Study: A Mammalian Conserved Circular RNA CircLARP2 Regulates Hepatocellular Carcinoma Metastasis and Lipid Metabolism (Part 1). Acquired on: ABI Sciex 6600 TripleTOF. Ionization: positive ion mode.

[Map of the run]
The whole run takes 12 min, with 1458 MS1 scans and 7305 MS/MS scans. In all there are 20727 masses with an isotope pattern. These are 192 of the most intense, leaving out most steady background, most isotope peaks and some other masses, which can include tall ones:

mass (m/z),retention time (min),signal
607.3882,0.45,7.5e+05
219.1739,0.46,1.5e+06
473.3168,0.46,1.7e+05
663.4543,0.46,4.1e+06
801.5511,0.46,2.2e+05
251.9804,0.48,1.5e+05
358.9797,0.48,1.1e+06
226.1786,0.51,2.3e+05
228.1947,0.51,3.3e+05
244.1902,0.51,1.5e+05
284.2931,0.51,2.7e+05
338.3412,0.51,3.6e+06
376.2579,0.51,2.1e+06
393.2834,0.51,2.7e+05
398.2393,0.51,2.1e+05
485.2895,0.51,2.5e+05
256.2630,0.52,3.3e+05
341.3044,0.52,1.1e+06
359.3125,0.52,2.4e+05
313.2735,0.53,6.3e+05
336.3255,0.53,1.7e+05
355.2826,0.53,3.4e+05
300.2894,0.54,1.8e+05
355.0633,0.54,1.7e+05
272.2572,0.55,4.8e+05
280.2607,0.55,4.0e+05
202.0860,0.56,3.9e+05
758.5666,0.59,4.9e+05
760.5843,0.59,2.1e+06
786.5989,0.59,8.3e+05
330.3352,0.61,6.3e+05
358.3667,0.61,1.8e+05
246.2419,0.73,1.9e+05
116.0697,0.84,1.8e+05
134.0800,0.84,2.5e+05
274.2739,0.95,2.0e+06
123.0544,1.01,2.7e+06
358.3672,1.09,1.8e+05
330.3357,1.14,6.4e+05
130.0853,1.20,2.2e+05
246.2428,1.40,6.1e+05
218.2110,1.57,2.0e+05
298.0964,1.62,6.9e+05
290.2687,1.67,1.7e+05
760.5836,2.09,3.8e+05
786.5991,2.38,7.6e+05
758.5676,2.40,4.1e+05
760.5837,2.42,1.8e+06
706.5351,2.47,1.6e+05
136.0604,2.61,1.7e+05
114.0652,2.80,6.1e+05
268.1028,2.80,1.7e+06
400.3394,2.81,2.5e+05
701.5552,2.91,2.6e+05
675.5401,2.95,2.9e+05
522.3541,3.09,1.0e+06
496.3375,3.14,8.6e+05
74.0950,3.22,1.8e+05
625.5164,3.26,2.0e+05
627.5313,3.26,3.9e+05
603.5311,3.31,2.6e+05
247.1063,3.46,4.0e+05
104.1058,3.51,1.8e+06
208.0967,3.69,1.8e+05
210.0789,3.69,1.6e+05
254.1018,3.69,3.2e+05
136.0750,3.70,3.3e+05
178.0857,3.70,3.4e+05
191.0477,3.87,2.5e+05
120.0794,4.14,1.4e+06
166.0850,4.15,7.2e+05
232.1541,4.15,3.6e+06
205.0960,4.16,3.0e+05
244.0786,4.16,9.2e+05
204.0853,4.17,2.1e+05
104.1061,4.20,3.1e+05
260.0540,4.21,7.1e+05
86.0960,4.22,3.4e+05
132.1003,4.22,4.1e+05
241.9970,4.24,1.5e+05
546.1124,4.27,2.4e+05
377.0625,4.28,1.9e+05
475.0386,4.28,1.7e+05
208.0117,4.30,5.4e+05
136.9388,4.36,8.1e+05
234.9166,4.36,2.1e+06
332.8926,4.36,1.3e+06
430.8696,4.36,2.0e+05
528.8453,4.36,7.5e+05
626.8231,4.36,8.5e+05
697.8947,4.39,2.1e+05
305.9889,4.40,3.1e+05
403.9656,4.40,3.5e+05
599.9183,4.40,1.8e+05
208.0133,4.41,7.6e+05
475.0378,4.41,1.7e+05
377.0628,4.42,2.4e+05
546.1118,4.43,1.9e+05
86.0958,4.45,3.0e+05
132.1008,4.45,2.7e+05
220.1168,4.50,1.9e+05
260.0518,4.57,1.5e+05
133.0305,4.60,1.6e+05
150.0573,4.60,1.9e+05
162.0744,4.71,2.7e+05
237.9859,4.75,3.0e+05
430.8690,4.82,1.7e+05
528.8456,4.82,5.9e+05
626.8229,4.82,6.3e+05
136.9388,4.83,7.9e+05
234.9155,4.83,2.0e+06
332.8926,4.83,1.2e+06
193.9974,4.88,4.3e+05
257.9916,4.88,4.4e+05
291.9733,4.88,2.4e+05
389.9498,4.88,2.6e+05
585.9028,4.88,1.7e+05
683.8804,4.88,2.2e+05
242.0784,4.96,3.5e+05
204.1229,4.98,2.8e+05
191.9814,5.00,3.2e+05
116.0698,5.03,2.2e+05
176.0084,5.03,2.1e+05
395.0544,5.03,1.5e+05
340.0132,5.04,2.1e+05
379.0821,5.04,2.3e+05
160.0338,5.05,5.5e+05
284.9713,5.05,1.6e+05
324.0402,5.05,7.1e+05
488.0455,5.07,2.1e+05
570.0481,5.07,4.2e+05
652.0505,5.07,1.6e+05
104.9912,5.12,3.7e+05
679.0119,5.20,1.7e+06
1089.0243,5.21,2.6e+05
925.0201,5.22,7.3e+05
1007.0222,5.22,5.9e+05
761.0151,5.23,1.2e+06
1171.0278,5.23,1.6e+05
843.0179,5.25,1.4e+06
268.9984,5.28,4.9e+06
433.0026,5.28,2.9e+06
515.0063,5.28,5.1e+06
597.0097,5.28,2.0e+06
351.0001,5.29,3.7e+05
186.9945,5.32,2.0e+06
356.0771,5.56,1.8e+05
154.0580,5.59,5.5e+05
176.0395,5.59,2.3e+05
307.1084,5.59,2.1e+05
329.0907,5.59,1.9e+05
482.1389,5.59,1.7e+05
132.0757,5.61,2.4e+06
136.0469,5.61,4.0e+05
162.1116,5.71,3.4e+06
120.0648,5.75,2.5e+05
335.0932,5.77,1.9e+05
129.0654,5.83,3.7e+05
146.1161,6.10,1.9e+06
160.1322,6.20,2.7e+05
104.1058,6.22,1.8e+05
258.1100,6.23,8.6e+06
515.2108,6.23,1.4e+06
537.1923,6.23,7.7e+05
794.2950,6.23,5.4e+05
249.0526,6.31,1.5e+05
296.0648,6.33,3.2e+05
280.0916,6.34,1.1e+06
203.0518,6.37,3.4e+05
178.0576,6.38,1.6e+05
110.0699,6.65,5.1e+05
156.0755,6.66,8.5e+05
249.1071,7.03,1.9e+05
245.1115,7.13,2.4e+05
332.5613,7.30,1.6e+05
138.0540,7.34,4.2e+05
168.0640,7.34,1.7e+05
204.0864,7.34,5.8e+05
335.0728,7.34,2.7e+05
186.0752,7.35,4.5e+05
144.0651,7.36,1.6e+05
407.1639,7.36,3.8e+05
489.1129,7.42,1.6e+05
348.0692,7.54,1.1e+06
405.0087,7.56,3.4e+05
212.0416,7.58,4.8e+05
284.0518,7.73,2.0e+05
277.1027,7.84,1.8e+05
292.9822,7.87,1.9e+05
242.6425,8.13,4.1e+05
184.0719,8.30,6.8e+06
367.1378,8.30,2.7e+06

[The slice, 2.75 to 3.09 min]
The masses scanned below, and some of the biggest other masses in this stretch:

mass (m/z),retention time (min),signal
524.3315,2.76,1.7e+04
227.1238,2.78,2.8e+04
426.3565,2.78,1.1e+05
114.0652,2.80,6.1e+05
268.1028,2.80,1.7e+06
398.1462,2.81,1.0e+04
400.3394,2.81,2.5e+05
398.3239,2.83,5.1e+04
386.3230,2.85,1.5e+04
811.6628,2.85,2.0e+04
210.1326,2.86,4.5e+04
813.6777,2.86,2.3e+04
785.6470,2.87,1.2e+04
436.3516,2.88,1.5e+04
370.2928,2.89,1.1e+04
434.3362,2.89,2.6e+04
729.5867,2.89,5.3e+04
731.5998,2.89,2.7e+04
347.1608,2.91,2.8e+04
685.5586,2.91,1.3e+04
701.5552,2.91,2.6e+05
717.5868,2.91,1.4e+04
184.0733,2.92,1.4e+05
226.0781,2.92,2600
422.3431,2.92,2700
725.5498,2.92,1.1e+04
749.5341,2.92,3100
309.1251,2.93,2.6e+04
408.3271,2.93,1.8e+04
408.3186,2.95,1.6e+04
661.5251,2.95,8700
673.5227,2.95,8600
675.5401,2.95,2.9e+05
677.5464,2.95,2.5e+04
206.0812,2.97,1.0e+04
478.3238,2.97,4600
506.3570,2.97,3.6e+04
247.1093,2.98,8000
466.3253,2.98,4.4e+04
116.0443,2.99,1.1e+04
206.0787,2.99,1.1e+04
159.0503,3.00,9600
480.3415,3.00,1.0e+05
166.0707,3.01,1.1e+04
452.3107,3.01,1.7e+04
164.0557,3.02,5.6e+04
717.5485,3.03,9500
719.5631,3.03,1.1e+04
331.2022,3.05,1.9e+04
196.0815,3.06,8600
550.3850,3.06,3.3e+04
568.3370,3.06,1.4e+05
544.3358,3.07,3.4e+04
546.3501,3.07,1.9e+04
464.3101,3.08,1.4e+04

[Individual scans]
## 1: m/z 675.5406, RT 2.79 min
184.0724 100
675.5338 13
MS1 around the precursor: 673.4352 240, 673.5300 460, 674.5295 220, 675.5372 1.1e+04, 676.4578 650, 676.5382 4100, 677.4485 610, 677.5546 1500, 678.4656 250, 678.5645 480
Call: Lipid SM 32:1;O2 (C37H75N2O6P, [M+H]+); chains and positions are not fixed. (p = 0.94).
Peaks:
  184.0724 = C5H15NO4P+

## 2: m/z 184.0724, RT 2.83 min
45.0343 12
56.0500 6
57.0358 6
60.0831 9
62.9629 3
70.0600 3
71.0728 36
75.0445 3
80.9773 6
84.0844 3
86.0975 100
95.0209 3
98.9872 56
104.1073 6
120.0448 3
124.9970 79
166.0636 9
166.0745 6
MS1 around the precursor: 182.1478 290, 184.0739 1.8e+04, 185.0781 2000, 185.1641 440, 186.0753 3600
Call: Appears at about the same time as scan 1, whose fragments include this mass, so it may be a piece formed before the scan. Going by this scan only: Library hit: Phosphocholine; C5H14NO4P; [M+H]+; C[N+](C)(C)CCOP(=O)([O-])O. (Organic nitrogen compounds / Organonitrogen compounds).
Peaks:
  45.0343 = C2H5O+
  56.0500 = C3H6N+
  86.0975 = C5H12N+
  104.1073 = C5H14NO+ choline
  166.0636 = C5H13NO3P+

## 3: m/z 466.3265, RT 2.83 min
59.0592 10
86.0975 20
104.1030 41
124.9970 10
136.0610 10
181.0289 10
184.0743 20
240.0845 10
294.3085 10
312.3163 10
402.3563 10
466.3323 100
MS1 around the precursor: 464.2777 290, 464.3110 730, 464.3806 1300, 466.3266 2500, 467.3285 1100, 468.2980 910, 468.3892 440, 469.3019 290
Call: Tentative composition C23H49NO6P+.

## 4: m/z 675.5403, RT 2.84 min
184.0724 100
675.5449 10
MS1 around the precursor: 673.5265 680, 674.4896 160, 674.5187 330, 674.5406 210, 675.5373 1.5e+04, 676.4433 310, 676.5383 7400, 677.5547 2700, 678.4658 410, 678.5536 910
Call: C37H76N2O6P+; most likely C37H75N2O6P as [M+H]+. No structure assigned. (p = 0.95).
Peaks:
  184.0724 = C5H15NO4P+
  675.5449 = precursor

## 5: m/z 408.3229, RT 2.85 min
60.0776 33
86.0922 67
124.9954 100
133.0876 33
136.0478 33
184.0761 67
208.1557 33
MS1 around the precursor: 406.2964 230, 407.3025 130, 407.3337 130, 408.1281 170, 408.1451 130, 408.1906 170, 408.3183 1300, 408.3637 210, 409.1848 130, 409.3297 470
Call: Composition C21H47NO4P+; not identified further. A better scan would help confirm this.

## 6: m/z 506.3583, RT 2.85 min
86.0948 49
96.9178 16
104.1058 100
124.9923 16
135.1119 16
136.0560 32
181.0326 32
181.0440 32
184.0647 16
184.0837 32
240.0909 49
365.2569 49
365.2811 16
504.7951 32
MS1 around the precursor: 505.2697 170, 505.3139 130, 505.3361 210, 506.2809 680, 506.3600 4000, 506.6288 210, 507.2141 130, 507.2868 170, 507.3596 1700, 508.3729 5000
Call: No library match. No confident formula. Fragments with one fitting formula: 135.1119 C5H15N2O2+, 104.1058 C5H14NO+, 86.0948 C5H12N+. Possible markers: 104.1058 (choline), 86.0948 (leucine or isoleucine immonium).

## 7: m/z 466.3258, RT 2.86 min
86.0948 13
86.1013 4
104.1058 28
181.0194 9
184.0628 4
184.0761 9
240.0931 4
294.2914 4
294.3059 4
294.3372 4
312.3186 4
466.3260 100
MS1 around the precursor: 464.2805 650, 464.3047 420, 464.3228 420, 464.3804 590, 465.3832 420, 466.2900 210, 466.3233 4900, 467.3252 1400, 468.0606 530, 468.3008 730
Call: Tentatively the lipid LPC O-15:1 (C23H48NO6P, [M+H]+). (p = 0.54).
Peaks:
  86.0948 = C5H12N+
  104.1058 = C5H14NO+
  466.3260 = precursor

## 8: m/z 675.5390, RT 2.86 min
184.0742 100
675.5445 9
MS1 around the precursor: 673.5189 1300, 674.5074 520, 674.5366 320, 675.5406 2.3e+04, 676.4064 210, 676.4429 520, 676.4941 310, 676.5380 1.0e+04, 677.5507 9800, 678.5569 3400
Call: Tentative composition C37H76N2O6P+. A better scan would help confirm this. (p = 0.70)

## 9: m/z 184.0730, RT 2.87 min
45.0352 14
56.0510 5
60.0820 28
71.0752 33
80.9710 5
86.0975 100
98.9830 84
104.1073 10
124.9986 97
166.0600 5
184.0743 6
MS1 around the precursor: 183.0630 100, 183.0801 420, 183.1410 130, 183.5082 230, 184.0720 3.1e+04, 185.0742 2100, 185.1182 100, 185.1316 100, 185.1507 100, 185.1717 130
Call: Elutes with scan 1, which has this ion among its fragments, so it may be a piece formed before the scan. From this scan alone: Composition C5H15NO4P+; not identified further. May be an in-source fragment. (p = 1.00).
Peaks:
  60.0820 = C3H10N+
  86.0975 = C5H12N+
  98.9830 = H4O4P+
  104.1073 = C5H14NO+
  124.9986 = C2H6O4P+
  184.0743 = precursor

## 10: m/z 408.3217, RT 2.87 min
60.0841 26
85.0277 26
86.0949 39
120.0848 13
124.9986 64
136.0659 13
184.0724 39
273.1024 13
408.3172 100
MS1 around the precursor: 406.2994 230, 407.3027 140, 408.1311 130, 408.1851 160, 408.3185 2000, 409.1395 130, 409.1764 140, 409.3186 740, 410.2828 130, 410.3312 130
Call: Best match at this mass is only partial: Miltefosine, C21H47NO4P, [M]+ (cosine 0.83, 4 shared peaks). Formula candidates: C21H47NO4P+ 0.10. Fragments with one fitting formula: 86.0949 C5H12N+.

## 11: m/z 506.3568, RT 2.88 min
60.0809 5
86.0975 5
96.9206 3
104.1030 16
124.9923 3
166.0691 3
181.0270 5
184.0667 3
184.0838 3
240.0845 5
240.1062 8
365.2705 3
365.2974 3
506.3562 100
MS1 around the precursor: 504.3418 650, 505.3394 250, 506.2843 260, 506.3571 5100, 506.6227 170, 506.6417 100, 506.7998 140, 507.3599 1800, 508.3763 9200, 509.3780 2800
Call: Tentative composition C26H53NO6P+.

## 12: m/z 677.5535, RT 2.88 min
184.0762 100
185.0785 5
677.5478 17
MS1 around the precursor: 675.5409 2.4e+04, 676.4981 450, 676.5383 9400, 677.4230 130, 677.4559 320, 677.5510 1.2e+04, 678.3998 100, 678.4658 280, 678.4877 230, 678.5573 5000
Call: Likely the lipid SM 32:0;O2 (C37H77N2O6P, [M+H]+). (p = 0.88).
Peaks:
  184.0762 = C12H10NO+

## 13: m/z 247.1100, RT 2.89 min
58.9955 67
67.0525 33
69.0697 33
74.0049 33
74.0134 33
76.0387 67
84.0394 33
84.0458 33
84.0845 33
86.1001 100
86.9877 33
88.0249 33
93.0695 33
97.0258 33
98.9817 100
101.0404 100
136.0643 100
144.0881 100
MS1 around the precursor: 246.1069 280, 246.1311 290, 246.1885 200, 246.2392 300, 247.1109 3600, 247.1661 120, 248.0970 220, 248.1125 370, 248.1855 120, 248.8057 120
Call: Tentative composition C10H19N2O3S+. The call may need more than this one scan. (p = 0.56).
Peaks:
  58.9955 = C2H3S+
  69.0697 = C5H9+
  74.0049 = C2H4NS+
  76.0387 = C2H6NO2+
  93.0695 = C7H9+
  101.0404 = C5H9S+
Candidates for C10H18N2O3S [M+H]+, with the chance of each:
  Methionylproline, CSCCC(N)C(=O)N1CCCC1C(=O)O 0.38
  other 0.62

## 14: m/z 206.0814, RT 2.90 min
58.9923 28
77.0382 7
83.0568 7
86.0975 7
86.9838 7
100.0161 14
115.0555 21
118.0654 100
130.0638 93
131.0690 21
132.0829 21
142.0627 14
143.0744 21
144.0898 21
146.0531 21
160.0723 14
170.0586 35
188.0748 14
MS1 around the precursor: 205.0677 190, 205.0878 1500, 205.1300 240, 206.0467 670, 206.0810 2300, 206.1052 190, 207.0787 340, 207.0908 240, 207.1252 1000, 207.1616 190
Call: [M+H]+ of C11H11NO3, probably Indolelactic acid, O=C(O)C(O)Cc1c[nH]c2ccccc12. (p = 0.83). Likely class: Indoles and derivatives. A better scan would help confirm this.
Peaks:
  77.0382 = C6H5+ phenyl
  118.0654 = C8H8N+
  130.0638 = C9H8N+ indolylmethyl (quinolinium)
  170.0586 = C11H8NO+
Candidates for C11H11NO3 [M+H]+, with the chance of each:
  Indolelactic acid, O=C(O)C(O)Cc1c[nH]c2ccccc12 0.83
  other 0.17

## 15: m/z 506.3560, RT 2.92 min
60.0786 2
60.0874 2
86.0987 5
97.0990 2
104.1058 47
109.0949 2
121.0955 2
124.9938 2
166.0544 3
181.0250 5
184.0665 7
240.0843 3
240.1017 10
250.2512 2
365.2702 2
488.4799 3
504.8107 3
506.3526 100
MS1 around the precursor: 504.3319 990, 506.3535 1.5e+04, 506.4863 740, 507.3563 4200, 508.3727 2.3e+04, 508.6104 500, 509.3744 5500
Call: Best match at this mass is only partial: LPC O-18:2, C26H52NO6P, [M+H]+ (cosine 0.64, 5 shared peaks). No confident formula. Fragments with one fitting formula: 104.1058 C5H14NO+. Possible markers: 104.1058 (choline).

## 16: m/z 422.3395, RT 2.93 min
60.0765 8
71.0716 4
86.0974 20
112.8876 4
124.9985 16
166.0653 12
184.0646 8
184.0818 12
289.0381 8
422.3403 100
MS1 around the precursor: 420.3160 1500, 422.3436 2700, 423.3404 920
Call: Tentative composition C22H49NO4P+.

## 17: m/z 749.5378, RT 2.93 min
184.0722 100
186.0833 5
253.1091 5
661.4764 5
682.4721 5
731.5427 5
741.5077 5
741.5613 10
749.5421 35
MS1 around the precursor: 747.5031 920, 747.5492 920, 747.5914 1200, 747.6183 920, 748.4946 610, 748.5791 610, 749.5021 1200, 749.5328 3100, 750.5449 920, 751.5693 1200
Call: Tentatively the lipid PS O-33:2 (C39H74NO9P, [M+NH4]+). A better scan would help confirm this. (p = 0.67).
Peaks:
  184.0722 = C5H15NO4P+
  661.4764 = C36H70O8P+
  749.5421 = precursor

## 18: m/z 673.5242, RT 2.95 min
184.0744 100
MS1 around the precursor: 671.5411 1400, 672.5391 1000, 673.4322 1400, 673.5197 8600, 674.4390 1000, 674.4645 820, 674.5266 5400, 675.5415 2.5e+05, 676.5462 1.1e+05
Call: C37H74N2O6P+; most likely C37H73N2O6P as [M+H]+. No structure assigned. (p = 0.72)

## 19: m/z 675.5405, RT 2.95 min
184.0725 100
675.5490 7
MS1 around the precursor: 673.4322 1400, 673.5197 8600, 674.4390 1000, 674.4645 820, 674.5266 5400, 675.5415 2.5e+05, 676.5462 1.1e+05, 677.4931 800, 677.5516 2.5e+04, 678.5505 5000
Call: Composition C37H76N2O6P+; not identified further. A better scan would help confirm this. (p = 0.98).
Peaks:
  184.0725 = C5H15NO4P+
  675.5490 = precursor

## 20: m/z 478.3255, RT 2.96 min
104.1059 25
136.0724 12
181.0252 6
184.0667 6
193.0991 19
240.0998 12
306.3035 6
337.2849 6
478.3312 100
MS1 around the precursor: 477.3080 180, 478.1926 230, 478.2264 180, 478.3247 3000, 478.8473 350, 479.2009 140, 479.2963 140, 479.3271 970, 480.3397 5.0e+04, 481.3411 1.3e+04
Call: Composition C24H49NO6P+; not identified further. (p = 0.97). Likely class: Glycerophospholipids. A better scan would help confirm this.
Peaks:
  104.1059 = C5H14NO+
  181.0252 = C5H10O5P+
  337.2849 = C18H42O3P+
  478.3312 = precursor

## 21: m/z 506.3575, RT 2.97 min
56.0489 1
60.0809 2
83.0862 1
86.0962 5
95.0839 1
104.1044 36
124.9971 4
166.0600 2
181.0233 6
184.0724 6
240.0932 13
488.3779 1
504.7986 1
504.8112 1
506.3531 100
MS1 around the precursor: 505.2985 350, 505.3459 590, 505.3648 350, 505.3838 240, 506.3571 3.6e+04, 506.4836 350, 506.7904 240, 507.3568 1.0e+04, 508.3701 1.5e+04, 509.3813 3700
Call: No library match. No confident formula. Fragments with one fitting formula: 86.0962 C5H12N+, 60.0809 C3H10N+.

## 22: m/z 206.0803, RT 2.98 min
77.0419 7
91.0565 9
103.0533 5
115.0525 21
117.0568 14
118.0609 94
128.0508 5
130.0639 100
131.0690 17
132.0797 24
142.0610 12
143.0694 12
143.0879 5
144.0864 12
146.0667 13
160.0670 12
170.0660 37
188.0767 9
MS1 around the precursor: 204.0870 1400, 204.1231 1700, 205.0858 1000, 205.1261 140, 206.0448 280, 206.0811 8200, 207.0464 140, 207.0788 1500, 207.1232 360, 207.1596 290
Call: Composition C11H12NO3+; not identified further. A better scan would help confirm this. Some main peaks are unassigned, so the spectrum may be mixed.

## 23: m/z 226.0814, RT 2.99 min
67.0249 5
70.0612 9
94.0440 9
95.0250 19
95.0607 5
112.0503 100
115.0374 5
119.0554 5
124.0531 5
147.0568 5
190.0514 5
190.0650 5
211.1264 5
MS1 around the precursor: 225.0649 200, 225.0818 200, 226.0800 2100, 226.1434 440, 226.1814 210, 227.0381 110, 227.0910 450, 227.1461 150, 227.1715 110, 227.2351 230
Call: Tentatively Ancitabine, N=c1ccn2c(n1)OC1C(O)C(CO)OC12 (C9H11N3O4, [M+H]+). A better scan would help confirm this. (p = 0.56).
Peaks:
  95.0250 = C4H3N2O+
  95.0607 = C5H7N2+
  112.0503 = C4H6N3O+
Candidates for C9H11N3O4 [M+H]+, with the chance of each:
  Ancitabine, N=c1ccn2c(n1)OC1C(O)C(CO)OC12 0.56
  3'-deoxy-3',4'-didehydro-cytidine, Nc1ccn(C2OC(CO)=CC2O)c(=O)n1 0.07
  N=c1ccn2c(n1)OCC1C(O)C(O)OC12 0.07
  N=c1ccn2c(n1)OC1C(CO)C(O)OC12 0.06
  other 0.24

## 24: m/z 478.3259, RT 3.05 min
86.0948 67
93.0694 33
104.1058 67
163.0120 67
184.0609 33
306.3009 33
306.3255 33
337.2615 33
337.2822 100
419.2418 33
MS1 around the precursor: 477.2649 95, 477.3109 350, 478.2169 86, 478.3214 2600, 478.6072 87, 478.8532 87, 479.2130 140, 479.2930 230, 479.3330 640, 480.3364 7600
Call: Composition C24H49NO6P+; not identified further. A better scan would help confirm this.

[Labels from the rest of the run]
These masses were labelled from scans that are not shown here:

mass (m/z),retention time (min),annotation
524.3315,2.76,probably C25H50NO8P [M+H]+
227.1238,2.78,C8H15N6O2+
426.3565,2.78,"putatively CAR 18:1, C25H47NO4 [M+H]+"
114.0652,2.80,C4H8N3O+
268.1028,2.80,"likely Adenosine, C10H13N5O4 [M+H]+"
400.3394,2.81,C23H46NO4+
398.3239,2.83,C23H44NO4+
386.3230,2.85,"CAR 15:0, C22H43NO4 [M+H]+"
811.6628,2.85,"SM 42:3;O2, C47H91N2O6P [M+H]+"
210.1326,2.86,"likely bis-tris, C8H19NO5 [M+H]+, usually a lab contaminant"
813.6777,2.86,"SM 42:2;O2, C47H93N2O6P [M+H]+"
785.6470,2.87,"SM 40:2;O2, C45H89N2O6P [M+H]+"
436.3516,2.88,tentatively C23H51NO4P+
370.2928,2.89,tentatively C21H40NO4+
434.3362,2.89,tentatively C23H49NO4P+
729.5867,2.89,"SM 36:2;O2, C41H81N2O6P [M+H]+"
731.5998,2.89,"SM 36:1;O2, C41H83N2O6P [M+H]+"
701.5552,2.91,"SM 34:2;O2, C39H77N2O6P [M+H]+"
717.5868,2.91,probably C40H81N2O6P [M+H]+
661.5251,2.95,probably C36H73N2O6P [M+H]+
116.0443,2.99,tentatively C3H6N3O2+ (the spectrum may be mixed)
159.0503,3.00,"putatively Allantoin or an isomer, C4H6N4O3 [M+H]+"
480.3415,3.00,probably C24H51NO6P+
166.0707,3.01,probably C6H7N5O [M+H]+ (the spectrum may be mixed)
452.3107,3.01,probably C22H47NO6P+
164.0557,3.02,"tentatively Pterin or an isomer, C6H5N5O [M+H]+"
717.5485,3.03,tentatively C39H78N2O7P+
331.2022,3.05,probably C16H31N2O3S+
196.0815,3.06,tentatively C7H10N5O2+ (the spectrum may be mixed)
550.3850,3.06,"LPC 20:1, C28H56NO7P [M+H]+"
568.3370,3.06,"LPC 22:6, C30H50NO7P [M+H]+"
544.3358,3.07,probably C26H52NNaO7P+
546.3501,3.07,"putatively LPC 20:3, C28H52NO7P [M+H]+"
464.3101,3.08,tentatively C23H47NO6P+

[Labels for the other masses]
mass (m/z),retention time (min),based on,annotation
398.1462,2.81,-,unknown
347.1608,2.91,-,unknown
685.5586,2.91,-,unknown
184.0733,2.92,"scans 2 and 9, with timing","putatively Phosphocholine, C5H14NO4P [M+H]+, though it may just be an in-source fragment of the molecule that gives 675.5401 (SM 32:1;O2)"
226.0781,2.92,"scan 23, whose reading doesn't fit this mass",unknown
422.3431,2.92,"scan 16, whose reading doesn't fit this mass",unknown
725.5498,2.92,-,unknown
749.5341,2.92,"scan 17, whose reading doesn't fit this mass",unknown
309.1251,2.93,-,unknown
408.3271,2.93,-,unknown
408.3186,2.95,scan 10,unknown
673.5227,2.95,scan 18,probably C37H73N2O6P [M+H]+
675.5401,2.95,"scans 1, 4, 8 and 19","SM 32:1;O2, C37H75N2O6P [M+H]+"
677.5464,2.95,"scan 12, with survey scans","probably an isotope peak of 675.5401, and not the ion that its scan alone suggests"
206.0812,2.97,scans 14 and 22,"likely Indolelactic acid, C11H11NO3 [M+H]+"
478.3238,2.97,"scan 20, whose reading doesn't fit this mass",unknown
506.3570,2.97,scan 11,tentatively C26H53NO6P+
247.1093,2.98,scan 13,tentatively C10H19N2O3S+
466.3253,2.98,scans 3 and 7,"tentatively LPC O-15:1, C23H48NO6P [M+H]+"
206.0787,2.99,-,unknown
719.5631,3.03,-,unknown